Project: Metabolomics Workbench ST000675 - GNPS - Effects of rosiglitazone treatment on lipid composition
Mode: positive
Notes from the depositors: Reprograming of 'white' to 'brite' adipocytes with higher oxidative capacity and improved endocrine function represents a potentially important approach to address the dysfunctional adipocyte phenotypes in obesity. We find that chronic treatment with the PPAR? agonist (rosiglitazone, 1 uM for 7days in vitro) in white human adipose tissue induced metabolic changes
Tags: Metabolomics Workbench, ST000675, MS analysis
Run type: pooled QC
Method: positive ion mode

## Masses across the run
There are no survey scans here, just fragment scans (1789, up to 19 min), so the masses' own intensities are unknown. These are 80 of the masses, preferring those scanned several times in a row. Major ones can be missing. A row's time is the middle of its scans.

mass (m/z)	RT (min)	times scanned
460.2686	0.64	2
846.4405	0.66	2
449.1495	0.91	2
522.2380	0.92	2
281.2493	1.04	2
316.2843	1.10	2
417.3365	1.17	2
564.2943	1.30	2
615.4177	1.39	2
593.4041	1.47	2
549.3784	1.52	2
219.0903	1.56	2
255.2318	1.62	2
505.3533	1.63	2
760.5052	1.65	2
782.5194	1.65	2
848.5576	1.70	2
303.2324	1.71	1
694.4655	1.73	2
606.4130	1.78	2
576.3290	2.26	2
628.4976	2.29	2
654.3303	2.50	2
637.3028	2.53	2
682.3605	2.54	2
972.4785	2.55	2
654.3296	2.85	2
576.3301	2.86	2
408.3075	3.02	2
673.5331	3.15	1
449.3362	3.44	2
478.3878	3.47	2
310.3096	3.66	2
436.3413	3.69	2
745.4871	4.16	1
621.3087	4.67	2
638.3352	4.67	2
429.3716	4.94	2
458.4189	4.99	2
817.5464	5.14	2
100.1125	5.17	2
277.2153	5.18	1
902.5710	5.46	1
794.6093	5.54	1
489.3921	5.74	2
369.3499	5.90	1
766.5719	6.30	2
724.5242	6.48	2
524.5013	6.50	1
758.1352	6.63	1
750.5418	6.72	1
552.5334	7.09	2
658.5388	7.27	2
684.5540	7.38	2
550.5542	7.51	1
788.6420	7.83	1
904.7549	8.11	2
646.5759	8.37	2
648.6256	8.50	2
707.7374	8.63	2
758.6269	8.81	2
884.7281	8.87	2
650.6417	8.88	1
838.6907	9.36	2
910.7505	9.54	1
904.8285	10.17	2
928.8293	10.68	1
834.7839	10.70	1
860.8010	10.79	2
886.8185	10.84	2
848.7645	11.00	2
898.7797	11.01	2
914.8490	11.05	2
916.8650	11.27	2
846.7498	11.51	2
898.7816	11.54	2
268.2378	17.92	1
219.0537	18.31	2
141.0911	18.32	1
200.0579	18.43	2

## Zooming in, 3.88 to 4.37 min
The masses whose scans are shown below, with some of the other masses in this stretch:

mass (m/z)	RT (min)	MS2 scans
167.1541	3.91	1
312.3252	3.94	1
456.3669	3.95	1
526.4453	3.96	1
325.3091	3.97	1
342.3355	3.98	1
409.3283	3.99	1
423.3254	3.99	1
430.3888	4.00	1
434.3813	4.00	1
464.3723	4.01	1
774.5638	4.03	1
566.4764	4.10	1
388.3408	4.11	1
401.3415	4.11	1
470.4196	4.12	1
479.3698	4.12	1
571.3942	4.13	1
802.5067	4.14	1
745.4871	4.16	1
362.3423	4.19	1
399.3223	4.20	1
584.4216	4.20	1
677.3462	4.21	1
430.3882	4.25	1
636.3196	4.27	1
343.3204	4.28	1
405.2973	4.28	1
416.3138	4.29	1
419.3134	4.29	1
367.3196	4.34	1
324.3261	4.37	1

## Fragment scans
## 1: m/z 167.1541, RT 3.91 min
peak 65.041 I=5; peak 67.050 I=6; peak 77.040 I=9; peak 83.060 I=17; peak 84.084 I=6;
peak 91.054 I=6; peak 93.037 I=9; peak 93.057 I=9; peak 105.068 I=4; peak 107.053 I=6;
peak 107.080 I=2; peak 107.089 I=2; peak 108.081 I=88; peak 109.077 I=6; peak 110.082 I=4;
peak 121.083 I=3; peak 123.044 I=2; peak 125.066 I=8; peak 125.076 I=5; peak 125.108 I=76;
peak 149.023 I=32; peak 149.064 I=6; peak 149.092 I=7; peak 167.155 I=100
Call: Best ion formula, uncertain: C10H19N2+. The call may need more than this one scan.

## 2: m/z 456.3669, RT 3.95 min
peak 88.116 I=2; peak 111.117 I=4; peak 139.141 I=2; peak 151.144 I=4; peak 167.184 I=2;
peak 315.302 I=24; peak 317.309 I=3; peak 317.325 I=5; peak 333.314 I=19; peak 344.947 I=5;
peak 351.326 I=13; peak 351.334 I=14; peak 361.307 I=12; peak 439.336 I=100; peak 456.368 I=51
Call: The ion is C26H50NO5+. This scan alone may not settle the call.

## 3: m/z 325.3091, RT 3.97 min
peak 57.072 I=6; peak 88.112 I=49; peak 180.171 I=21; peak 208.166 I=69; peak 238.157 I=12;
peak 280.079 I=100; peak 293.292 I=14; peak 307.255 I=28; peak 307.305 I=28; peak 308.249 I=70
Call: The ion is C21H41O2+. Another ion of the same compound would help confirm this.

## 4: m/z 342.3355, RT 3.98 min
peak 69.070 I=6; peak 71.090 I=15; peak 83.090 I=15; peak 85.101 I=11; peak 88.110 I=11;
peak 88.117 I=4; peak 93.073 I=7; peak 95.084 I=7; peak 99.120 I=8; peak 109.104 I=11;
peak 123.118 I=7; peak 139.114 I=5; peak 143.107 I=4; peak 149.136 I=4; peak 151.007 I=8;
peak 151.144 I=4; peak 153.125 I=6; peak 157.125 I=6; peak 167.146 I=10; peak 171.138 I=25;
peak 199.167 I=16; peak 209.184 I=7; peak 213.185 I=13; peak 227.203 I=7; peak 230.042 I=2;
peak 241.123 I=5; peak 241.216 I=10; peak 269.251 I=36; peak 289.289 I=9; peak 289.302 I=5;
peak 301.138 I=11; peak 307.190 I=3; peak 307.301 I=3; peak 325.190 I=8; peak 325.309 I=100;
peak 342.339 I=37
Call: The ion is C21H44NO2+.
Peaks:
- 69.070 C5H9+
- 85.101 C6H13+
- 171.138 C10H19O2+ (C11H25N lost)
- 213.185 C13H25O2+ (C8H19N lost)
- 241.216 C15H29O2+ (C6H15N lost)
- 289.289 C21H37+ (2 H2O + NH3 lost)
- 325.309 C21H41O2+ (NH3 lost)
- 342.339 C21H44NO2+ precursor

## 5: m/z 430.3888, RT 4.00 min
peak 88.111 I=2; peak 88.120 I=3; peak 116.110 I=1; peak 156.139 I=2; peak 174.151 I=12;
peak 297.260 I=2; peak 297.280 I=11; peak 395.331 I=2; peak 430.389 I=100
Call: Best ion formula, uncertain: C25H52NO4+. This scan alone may not settle the call.

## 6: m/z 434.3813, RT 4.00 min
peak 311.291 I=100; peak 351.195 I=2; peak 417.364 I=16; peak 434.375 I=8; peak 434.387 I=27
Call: Best ion formula, uncertain: C24H52NO5+. Much of the strong signal is not assigned to this ion.

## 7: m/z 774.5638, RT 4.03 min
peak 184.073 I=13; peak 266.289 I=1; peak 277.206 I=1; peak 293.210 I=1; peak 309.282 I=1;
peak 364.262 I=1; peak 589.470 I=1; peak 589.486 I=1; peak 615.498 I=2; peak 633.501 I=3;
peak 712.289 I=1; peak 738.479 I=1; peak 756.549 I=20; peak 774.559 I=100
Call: Likely the lipid PC 34:2;O (C42H80NO9P, [M+H]+).
Peaks:
- 184.073 C5H15NO4P+
- 615.498 C39H67O5+
- 633.501 C39H70O4P+
- 756.549 C42H79NO8P+ (H2O lost)
- 774.559 C42H81NO9P+ precursor

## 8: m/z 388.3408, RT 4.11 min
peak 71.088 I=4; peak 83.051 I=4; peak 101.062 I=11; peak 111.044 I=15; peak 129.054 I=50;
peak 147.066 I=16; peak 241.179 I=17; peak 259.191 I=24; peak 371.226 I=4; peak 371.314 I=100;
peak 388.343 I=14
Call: The ion is C22H46NO4+. Class: Fatty Acyls.
Peaks:
- 111.044 C6H7O2+
- 129.054 C6H9O3+
- 147.066 C6H11O4+
- 259.191 C14H27O4+ (C8H19N lost)
- 371.314 C22H43O4+ (NH3 lost)
- 388.343 C22H46NO4+ precursor

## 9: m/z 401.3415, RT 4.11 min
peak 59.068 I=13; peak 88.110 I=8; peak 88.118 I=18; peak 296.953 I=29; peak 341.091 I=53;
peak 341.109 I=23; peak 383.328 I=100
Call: Best ion formula, uncertain: C27H45O2+. This scan alone may not settle the call.

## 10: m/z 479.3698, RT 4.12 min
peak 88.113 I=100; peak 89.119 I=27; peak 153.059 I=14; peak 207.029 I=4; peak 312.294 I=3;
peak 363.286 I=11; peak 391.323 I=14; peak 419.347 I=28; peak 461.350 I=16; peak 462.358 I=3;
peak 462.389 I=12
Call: Best ion formula, uncertain: C29H51O5+. May be an in-source fragment.

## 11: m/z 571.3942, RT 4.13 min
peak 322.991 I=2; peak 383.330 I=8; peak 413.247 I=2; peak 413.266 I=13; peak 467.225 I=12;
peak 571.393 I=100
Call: [M+Na]+ of C33H56O6; a weak lead is cholesteryl galactoside, CC(C)CCCC(C)C1CCC2C3CC=C4CC(OC5OC(CO)C(O)C(O)C5O)CCC4(C)C3CCC12C or something close to it. Class: Steroids and steroid derivatives. Another ion of the same compound would help confirm this.
Peaks:
- 413.266 C24H38NaO4+ (C9H18O2 lost)
- 571.393 C33H56NaO6+ precursor

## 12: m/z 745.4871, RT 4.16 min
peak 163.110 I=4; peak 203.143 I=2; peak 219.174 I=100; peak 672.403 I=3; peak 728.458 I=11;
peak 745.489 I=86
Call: Tentatively CC(C)(C)c1cc(Cn2c(=O)n(Cc3cc(C(C)(C)C)c(O)c(C(C)(C)C)c3)c(=O)n(Cc3cc(C(C)(C)C)c(O)c(C(C)(C)C)c3)c2=O)ccc1O (C44H61N3O6, [M+NH4]+). Class: Benzene and substituted derivatives.
Peaks:
- 219.174 C15H23O+
- 745.489 C44H65N4O6+ precursor
Structure candidates for C44H61N3O6 [M+NH4]+, most likely first:
- CC(C)(C)c1cc(Cn2c(=O)n(Cc3cc(C(C)(C)C)c(O)c(C(C)(C)C)c3)c(=O)n(Cc3cc(C(C)(C)C)c(O)c(C(C)(C)C)c3)c2=O)ccc1O, p=0.67
- something else, p=0.33

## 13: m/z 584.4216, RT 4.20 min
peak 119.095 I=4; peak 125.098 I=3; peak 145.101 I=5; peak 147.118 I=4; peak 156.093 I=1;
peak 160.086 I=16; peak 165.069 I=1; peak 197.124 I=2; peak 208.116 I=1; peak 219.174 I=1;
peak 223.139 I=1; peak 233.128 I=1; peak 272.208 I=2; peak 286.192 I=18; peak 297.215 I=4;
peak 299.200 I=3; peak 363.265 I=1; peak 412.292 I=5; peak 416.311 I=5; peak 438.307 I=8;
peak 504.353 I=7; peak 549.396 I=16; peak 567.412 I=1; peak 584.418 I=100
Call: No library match. No confident formula. Fragments with one fitting formula: 160.086 C9H10N3+, 147.118 C11H15+, 145.101 C11H13+.

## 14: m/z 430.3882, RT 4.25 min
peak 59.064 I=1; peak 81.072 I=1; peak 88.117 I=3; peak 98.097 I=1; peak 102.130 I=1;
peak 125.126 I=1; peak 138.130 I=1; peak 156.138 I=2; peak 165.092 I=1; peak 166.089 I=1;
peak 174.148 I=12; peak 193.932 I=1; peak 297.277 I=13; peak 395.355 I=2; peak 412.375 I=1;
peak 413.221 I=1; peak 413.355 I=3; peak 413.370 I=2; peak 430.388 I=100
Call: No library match. Ranked ion formulas (unconfirmed): C25H52NO4+, score 0.91. If right, neutral C25H51NO4, [M+H]+. Assuming C25H52NO4+: fragment formulas: 297.277 C19H37O2+, 174.148 C9H20NO2+, 165.092 C10H13O2+, 156.138 C9H18NO+, 98.097 C6H12N+.

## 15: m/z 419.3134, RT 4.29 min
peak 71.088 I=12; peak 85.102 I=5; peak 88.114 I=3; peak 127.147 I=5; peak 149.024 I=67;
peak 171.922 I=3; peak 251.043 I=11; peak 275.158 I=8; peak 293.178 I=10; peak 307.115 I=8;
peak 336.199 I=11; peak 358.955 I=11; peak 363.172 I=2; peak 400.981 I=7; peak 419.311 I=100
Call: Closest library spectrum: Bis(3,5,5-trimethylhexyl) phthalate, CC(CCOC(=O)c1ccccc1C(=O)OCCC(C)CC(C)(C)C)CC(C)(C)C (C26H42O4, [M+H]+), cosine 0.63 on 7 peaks; too weak to name it. No confident formula.

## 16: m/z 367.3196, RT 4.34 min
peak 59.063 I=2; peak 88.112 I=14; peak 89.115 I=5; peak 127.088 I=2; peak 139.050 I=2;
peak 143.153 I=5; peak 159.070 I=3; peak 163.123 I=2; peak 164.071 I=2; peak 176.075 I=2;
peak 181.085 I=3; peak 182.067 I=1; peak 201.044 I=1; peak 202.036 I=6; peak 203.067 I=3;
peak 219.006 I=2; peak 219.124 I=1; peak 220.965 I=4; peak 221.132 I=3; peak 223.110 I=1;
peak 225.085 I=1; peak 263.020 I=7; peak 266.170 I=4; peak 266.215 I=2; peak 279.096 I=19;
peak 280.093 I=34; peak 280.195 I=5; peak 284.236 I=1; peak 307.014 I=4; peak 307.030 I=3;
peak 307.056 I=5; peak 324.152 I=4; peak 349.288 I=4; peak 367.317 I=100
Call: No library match. No confident formula. Fragments with one fitting formula: 163.123 C10H15N2+, 88.112 C5H14N+.

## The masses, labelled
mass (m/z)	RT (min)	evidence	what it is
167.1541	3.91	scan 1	tentatively C10H19N2+
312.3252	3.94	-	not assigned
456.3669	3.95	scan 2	probably C26H50NO5+
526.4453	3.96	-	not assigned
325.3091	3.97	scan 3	probably C21H41O2+
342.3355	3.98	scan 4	C21H44NO2+
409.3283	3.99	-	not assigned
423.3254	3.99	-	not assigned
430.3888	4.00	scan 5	tentatively C25H52NO4+
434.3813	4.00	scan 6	tentatively C24H52NO5+ (the spectrum may be mixed)
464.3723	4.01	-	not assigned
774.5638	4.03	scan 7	likely PC 34:2;O, C42H80NO9P [M+H]+
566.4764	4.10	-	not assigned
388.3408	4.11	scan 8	C22H46NO4+
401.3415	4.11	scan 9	tentatively C27H45O2+
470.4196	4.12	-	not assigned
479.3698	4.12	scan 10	tentatively C29H51O5+
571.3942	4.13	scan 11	tentatively cholesteryl galactoside or an isomer, C33H56O6 [M+Na]+
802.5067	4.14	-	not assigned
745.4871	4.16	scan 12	tentatively CC(C)(C)c1cc(Cn2c(=O)n(Cc3cc(C(C)(C)C)c(O)c(C(C)(C)C)c3)c(=O)n(Cc3cc(C(C)(C)C)c(O)c(C(C)(C)C)c3)c2=O)ccc1O, C44H61N3O6 [M+NH4]+, usually a lab contaminant
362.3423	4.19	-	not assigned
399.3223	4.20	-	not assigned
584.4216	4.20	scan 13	not assigned
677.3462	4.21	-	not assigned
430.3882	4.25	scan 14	not assigned
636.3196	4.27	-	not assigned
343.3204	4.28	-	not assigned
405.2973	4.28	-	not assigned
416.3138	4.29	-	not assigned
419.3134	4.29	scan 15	not assigned
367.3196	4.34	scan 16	not assigned
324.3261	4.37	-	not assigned